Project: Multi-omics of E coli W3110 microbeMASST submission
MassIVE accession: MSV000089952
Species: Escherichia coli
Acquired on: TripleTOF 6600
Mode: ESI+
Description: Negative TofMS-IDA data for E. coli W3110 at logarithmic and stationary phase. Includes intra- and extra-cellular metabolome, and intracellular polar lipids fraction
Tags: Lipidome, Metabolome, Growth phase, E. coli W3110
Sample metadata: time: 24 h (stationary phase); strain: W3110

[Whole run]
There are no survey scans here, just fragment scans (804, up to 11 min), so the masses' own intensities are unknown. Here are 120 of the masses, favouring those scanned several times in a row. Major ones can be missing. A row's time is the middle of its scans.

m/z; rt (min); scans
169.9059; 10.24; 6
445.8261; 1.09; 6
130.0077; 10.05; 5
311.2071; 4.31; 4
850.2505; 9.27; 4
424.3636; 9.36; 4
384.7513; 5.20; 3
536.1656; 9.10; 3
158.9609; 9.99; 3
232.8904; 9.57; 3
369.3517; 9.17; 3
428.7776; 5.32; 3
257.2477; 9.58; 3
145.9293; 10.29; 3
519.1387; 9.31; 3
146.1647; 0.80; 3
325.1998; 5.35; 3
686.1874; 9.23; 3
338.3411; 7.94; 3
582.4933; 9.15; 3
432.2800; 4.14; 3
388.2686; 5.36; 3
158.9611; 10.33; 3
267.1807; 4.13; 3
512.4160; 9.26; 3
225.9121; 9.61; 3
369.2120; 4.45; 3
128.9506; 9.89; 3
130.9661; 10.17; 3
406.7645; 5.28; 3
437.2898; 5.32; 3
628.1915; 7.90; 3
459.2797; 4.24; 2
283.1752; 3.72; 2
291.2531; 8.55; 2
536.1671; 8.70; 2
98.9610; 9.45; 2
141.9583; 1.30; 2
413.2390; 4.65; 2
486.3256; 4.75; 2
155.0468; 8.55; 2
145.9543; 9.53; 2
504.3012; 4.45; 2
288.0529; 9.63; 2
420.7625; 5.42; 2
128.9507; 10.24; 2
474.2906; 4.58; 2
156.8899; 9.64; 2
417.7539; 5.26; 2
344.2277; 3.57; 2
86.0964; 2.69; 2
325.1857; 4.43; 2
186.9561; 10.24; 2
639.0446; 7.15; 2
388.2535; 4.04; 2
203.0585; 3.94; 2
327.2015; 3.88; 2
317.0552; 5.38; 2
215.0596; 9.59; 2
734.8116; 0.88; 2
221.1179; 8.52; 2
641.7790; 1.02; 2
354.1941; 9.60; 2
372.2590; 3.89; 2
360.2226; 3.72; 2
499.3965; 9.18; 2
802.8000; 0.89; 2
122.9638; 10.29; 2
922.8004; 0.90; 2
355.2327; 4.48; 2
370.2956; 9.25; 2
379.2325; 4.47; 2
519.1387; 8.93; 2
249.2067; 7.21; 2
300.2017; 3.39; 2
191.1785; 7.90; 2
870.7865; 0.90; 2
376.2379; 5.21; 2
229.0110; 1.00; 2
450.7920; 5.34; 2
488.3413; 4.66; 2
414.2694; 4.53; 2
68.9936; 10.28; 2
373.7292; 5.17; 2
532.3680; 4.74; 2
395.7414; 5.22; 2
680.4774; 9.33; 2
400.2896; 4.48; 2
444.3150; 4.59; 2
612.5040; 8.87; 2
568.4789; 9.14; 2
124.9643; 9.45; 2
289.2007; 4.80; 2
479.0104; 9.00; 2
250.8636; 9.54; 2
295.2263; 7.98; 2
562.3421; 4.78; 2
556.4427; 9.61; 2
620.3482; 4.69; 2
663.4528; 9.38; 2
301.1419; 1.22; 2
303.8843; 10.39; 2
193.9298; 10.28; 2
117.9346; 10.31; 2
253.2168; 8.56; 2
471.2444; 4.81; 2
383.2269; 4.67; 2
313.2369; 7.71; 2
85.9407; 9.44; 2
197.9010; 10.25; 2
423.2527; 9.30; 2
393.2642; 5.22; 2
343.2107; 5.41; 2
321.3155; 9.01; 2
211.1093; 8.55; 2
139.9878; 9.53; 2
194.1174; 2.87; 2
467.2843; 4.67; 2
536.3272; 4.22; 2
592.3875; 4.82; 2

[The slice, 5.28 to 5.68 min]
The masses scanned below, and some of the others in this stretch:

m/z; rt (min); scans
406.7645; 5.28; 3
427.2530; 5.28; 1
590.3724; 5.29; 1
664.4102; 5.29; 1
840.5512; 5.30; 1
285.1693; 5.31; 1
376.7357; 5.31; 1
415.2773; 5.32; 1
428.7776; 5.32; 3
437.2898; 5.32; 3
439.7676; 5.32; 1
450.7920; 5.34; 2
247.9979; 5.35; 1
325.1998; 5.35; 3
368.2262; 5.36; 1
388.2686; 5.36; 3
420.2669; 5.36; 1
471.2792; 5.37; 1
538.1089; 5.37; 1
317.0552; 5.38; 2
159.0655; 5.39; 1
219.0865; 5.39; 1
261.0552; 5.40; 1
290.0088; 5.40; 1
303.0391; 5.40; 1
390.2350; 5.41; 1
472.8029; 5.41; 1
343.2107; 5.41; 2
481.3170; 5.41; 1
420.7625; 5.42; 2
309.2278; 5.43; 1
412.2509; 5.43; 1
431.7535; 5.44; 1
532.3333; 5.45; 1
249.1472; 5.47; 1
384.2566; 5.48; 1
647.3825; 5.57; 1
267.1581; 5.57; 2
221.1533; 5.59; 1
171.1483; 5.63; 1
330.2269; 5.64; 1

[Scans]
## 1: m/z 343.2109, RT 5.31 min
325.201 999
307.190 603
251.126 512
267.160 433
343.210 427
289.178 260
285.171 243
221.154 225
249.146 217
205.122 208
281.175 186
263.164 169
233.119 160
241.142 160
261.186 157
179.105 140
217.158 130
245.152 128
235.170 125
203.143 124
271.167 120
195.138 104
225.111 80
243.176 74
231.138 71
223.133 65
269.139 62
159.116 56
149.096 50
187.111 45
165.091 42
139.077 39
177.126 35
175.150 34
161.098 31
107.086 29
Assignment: Best ion formula, uncertain: C18H31O6+.
Assigned peaks:
  149.096: C10H13O+
  159.116: C12H15+
  165.091: C10H13O2+
  179.105: C11H15O2+
  187.111: C13H15O+
  195.138: C12H19O2+
  217.158: C15H21O+
  221.154: C14H21O2+
  223.133: C13H19O3+
  225.111: C12H17O4+
  231.138: C15H19O2+
  235.170: C15H23O2+
  241.142: C13H21O4+
  245.152: C16H21O2+
  261.186: C17H25O2+
  263.164: C16H23O3+
  267.160: C15H23O4+
  269.139: C14H21O5+
  271.167: C18H23O2+
  281.175: C16H25O4+
  285.171: C15H25O5+
  289.178: C18H25O3+
  307.190: C18H27O4+
  325.201: C18H29O5+
  343.210: precursor

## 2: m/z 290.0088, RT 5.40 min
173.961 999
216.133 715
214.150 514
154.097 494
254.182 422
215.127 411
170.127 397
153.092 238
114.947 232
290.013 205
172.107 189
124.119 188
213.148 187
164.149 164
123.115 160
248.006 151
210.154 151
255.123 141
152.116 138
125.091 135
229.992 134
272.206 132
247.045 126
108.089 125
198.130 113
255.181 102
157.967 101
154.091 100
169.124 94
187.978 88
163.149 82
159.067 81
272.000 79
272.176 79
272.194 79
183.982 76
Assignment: Mass differences fit C5H8O4 to 157.967. No confident formula. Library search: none.

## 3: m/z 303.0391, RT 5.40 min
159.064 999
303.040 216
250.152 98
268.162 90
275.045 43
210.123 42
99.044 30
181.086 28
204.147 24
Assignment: Candidate ion formulas, none certain: C9H11N4O6S+ 0.38. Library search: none.

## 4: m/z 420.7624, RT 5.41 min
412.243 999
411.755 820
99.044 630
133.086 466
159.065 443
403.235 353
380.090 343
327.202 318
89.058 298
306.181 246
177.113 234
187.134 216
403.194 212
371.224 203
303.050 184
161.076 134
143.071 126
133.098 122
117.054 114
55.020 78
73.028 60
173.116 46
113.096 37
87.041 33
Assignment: Fragments with one fitting formula: 143.071 C7H11O3+, 133.086 C6H13O3+, 117.054 C5H9O3+, 73.028 C3H5O2+. No confident formula. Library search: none.

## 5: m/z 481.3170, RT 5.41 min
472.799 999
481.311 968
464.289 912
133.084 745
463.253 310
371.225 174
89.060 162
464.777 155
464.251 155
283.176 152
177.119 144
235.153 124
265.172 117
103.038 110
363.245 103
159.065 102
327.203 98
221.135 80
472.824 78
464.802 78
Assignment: Mass differences fit NH3 to 464.289. Fragments with one fitting formula: 89.060 C4H9O2+. No confident formula. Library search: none.

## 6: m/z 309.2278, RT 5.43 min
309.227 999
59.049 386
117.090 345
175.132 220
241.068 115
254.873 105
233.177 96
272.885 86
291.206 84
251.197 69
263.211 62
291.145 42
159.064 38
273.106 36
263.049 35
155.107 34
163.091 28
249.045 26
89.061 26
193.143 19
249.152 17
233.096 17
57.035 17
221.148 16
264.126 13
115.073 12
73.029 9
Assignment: Tentatively PPG (5), CC(O)COC(C)COC(C)COC(C)COC(C)CO or a related isomer (C15H32O6, [M+H]+). Class: Organooxygen compounds.
Possible structures for C15H32O6 [M+H]+ (probability):
  43% PPG (5), CC(O)COC(C)COC(C)COC(C)COC(C)CO
  11% CC(O)COC(C)COCC(C)OCC(C)OCC(C)O
  5% CC(O)COCC(C)OC(C)COCC(C)OC(C)CO
  41% not listed
Assigned peaks:
  59.049: C3H7O+
  117.090: C6H13O2+
  155.107: C9H15O2+
  175.132: C9H19O3+
  193.143: C9H21O4+
  309.227: precursor

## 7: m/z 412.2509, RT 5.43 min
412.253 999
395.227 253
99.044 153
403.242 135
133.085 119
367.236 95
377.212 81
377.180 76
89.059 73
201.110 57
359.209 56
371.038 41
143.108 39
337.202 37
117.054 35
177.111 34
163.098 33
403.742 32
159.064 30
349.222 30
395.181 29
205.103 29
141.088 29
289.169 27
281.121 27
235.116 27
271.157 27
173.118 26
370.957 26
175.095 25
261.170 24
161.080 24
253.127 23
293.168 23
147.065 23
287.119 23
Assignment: Mass differences fit H2O + NH3 to 377.212. Fragments with one fitting formula: 143.108 C8H15O2+, 117.054 C5H9O3+, 89.059 C4H9O2+. No confident formula. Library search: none.

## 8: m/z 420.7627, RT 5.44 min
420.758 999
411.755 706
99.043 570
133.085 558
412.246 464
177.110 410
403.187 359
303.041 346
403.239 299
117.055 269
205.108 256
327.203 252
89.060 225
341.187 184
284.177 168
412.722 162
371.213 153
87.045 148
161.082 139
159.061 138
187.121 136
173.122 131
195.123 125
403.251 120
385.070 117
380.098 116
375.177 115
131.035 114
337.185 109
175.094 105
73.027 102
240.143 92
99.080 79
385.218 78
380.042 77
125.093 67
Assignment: Fragments with one fitting formula: 117.055 C5H9O3+, 89.060 C4H9O2+, 87.045 C4H7O2+, 73.027 C3H5O2+. No confident formula. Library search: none.

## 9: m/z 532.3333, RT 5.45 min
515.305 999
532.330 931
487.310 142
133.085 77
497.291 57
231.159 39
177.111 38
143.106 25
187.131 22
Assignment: Mass differences fit NH3 to 515.305, CH3NO to 487.310. No confident formula. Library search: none.

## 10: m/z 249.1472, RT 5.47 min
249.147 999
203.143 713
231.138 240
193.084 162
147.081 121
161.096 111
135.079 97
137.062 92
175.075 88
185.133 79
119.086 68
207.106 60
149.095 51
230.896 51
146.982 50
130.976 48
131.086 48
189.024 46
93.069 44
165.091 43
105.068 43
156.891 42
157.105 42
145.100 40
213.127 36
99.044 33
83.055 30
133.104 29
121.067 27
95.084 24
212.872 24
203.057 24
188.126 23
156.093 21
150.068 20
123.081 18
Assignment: The ion is C15H21O3+.
Assigned peaks:
  93.069: C7H9+
  99.044: C5H7O2+
  119.086: C9H11+
  131.086: C10H11+
  147.081: C10H11O+
  149.095: C10H13O+
  161.096: C11H13O+
  165.091: C10H13O2+
  175.075: C11H11O2+
  185.133: C14H17+
  193.084: C11H13O3+
  203.143: C14H19O+
  213.127: C15H17O+
  231.138: C15H19O2+
  249.147: precursor

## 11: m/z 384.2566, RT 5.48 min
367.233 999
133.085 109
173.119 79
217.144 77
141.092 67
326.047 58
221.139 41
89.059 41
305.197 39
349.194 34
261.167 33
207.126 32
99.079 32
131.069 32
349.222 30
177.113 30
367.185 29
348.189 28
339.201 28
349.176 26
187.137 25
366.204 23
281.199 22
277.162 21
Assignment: Candidate ion formulas, none certain: C21H38NO3S+ 0.55; C17H38NO8+ 0.31. If C21H38NO3S+: assigned product ions: 367.233 C21H35O3S+, 141.092 C8H13O2+. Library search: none.

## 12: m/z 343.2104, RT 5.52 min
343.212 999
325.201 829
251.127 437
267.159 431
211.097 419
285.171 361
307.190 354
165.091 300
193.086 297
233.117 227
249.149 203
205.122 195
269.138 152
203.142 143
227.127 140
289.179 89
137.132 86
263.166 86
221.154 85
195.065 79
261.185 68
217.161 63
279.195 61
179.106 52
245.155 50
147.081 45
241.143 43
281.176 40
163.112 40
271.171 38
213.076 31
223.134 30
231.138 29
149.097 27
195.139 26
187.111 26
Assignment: Best ion formula, uncertain: C18H31O6+. This scan alone may not settle the call.
Assigned peaks:
  137.132: C10H17+
  147.081: C10H11O+
  163.112: C11H15O+
  165.091: C10H13O2+
  179.106: C11H15O2+
  211.097: C11H15O4+
  221.154: C14H21O2+
  227.127: C12H19O4+
  241.143: C13H21O4+
  249.149: C15H21O3+
  261.185: C17H25O2+
  263.166: C16H23O3+
  267.159: C15H23O4+
  269.138: C14H21O5+
  271.171: C18H23O2+
  279.195: C17H27O3+
  281.176: C16H25O4+
  285.171: C15H25O5+
  289.179: C18H25O3+
  307.190: C18H27O4+
  325.201: C18H29O5+
  343.212: precursor

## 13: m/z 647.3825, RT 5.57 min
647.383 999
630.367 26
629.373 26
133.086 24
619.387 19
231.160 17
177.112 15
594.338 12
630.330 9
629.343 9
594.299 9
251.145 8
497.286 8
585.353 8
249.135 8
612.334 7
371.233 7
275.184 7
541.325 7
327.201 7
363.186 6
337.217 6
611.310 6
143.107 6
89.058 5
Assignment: Mass differences fit H2O to 629.373, CO to 619.387. Fragments with one fitting formula: 143.107 C8H15O2+. No confident formula. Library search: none.

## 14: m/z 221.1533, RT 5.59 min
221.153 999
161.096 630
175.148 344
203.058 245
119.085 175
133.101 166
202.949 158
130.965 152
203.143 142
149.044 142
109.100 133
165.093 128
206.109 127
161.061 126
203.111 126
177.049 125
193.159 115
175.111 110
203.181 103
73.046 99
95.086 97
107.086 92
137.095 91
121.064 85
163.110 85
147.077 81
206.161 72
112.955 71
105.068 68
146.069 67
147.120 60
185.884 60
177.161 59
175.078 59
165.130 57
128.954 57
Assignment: The ion is C14H21O2+.
Assigned peaks:
  95.086: C7H11+
  107.086: C8H11+
  109.100: C8H13+
  119.085: C9H11+
  121.064: C8H9O+
  133.101: C10H13+
  137.095: C9H13O+
  161.096: C11H13O+
  175.111: C12H15O+
  175.148: C13H19+
  193.159: C13H21O+
  203.143: C14H19O+
  221.153: precursor

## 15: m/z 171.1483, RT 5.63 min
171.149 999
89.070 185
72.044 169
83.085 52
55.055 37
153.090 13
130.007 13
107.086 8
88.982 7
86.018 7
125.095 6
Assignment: C9H19N2O+; most likely C9H18N2O as [M+H]+. No structure assigned.
Possible structures for C9H18N2O [M+H]+ (probability):
  28% 3-Cyclohexyl-1,1-dimethylurea, CN(C)C(=O)NC1CCCCC1
  72% not listed
Assigned peaks:
  55.055: C4H7+
  72.044: C3H6NO+
  83.085: C6H11+
  89.070: C3H9N2O+
  107.086: C8H11+
  171.149: precursor

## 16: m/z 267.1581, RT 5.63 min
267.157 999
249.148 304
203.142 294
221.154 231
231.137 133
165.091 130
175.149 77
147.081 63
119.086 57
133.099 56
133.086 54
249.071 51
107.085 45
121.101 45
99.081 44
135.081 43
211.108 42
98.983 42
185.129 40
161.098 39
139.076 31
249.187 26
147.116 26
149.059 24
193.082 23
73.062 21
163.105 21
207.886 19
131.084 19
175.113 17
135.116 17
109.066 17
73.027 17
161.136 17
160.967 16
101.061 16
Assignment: The ion is C15H23O4+. Class: Prenol lipids.
Assigned peaks:
  99.081: C6H11O+
  101.061: C5H9O2+
  107.085: C8H11+
  109.066: C7H9O+
  119.086: C9H11+
  121.101: C9H13+
  135.081: C9H11O+
  135.116: C10H15+
  139.076: C8H11O2+
  147.081: C10H11O+
  147.116: C11H15+
  149.059: C9H9O2+
  165.091: C10H13O2+
  175.149: C13H19+
  203.142: C14H19O+
  221.154: C14H21O2+
  231.137: C15H19O2+
  249.148: C15H21O3+
  267.157: precursor

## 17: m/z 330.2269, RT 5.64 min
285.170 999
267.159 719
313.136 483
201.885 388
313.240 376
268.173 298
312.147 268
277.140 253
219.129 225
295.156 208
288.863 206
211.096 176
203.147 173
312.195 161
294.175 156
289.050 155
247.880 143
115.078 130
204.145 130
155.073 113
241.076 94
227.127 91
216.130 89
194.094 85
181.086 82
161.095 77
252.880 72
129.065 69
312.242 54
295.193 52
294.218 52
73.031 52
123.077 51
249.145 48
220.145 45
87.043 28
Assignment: Mass differences fit C2H7N to 285.170. Fragments with one fitting formula: 129.065 C5H9N2O2+. No confident formula. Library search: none.

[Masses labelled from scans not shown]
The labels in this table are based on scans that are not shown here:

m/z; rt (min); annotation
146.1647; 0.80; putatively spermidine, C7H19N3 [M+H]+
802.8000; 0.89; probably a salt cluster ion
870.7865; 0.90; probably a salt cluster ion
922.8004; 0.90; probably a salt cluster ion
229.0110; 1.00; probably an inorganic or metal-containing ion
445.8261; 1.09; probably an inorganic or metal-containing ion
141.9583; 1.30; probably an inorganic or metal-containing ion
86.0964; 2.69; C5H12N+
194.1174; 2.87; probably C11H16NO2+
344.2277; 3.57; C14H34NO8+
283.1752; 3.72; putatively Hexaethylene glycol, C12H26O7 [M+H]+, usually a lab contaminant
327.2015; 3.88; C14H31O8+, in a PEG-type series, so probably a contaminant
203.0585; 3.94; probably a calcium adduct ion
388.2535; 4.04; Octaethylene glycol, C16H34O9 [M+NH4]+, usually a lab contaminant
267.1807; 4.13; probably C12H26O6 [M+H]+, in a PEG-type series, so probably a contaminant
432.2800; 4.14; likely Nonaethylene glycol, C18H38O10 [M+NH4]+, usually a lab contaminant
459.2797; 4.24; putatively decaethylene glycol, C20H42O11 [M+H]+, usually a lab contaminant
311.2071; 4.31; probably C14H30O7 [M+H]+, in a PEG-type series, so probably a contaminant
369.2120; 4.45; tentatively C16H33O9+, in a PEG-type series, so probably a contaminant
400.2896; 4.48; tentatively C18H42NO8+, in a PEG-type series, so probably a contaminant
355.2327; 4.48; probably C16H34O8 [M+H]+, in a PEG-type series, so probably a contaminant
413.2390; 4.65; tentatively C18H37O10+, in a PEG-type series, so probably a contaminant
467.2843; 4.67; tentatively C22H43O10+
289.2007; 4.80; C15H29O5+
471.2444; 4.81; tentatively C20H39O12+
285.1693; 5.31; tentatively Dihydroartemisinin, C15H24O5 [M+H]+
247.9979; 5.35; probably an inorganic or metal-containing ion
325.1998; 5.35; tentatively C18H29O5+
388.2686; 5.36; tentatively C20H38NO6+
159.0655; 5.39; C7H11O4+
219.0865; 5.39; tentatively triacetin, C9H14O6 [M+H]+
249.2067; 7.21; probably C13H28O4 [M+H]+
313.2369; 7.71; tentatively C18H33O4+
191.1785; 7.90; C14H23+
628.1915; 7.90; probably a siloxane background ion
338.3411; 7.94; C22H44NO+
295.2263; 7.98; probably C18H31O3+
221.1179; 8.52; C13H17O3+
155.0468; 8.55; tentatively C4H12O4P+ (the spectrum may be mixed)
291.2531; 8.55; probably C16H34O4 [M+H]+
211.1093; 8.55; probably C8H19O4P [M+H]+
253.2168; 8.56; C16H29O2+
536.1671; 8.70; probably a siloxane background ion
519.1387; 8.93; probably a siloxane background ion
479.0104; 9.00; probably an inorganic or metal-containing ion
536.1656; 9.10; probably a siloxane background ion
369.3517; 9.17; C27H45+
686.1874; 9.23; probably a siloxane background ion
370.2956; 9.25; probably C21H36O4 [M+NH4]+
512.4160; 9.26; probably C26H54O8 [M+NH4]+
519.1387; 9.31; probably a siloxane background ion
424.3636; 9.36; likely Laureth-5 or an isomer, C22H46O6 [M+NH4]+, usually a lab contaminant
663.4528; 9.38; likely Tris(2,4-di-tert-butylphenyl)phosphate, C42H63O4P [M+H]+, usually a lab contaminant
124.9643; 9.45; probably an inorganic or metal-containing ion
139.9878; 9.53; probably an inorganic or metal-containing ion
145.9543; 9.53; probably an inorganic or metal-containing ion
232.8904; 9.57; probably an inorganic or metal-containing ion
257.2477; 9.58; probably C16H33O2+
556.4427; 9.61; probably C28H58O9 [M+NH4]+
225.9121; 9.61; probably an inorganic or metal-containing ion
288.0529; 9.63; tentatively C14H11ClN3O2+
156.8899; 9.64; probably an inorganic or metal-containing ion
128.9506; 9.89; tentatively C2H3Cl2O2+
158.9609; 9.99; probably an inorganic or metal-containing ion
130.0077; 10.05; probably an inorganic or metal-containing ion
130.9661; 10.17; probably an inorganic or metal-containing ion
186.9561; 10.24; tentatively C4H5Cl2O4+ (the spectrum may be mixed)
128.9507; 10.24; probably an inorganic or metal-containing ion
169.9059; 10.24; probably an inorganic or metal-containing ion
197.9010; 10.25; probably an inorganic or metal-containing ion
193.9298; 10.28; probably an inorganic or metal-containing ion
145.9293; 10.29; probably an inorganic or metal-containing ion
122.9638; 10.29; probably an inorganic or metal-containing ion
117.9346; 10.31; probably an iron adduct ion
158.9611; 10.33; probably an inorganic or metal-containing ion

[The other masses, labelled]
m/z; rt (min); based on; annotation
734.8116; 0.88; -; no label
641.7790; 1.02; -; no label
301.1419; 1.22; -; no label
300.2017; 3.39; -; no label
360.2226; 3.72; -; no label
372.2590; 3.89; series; likely a PEG-type polymer or detergent, in a series 44.026 Da apart in neutral mass
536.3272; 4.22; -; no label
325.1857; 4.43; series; likely a PEG-type polymer or detergent, in a series 44.026 Da apart in neutral mass
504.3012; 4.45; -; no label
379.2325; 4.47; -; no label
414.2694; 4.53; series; likely a PEG-type polymer or detergent, in a series 44.026 Da apart in neutral mass
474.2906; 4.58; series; likely a PEG-type polymer or detergent, in a series 44.026 Da apart in neutral mass
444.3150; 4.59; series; likely a PEG-type polymer or detergent, in a series 44.026 Da apart in neutral mass
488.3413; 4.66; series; likely a PEG-type polymer or detergent, in a series 44.026 Da apart in neutral mass
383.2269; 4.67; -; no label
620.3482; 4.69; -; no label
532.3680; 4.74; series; likely a PEG-type polymer or detergent, in a series 44.026 Da apart in neutral mass
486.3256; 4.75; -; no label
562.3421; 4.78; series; likely a PEG-type polymer or detergent, in a series 44.026 Da apart in neutral mass
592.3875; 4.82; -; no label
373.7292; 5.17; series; likely a PEG-type polymer or detergent, in a series 44.026 Da apart in neutral mass
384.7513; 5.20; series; likely a PEG-type polymer or detergent, in a series 44.026 Da apart in neutral mass
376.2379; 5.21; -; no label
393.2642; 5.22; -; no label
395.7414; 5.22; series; likely a PEG-type polymer or detergent, in a series 44.026 Da apart in neutral mass
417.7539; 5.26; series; likely a PEG-type polymer or detergent, in a series 44.026 Da apart in neutral mass
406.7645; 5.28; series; likely a PEG-type polymer or detergent, in a series 44.026 Da apart in neutral mass
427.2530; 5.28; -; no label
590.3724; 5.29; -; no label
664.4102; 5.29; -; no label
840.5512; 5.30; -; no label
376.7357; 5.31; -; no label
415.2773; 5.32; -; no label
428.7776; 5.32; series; likely a PEG-type polymer or detergent, in a series 44.026 Da apart in neutral mass
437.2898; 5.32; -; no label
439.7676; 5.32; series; likely a PEG-type polymer or detergent, in a series 44.026 Da apart in neutral mass
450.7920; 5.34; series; likely a PEG-type polymer or detergent, in a series 44.026 Da apart in neutral mass
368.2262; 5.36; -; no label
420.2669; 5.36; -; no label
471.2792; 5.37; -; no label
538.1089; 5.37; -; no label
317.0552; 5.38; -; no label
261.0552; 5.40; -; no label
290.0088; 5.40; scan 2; no label
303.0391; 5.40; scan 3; no label
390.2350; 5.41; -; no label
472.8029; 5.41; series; likely a PEG-type polymer or detergent, in a series 44.026 Da apart in neutral mass
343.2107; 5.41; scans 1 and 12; tentatively C18H31O6+
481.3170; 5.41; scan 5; no label
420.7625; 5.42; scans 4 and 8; no label
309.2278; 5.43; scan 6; tentatively PPG (5) or an isomer, C15H32O6 [M+H]+, usually a lab contaminant
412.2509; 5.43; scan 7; no label
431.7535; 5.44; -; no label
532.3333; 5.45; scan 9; no label
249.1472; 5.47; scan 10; C15H21O3+
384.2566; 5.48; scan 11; no label
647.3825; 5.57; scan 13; no label
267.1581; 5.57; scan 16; C15H23O4+
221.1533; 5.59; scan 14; C14H21O2+
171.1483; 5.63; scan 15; probably C9H18N2O [M+H]+
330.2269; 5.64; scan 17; no label
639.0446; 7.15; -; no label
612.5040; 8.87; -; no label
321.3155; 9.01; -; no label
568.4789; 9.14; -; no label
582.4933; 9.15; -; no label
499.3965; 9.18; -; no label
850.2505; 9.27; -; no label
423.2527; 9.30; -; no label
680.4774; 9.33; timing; probably [M+NH4]+ of the molecule that gives 663.4528 (likely Tris(2,4-di-tert-butylphenyl)phosphate), usually a lab contaminant
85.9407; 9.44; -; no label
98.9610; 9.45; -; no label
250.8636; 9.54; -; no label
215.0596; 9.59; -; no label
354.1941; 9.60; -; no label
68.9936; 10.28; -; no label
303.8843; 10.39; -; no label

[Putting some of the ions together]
- At 9.38 min, 2 masses probably come from one molecule, likely Tris(2,4-di-tert-butylphenyl)phosphate (C42H63O4P), usually a lab contaminant: 663.4528 [M+H]+ and 680.4774 [M+NH4]+.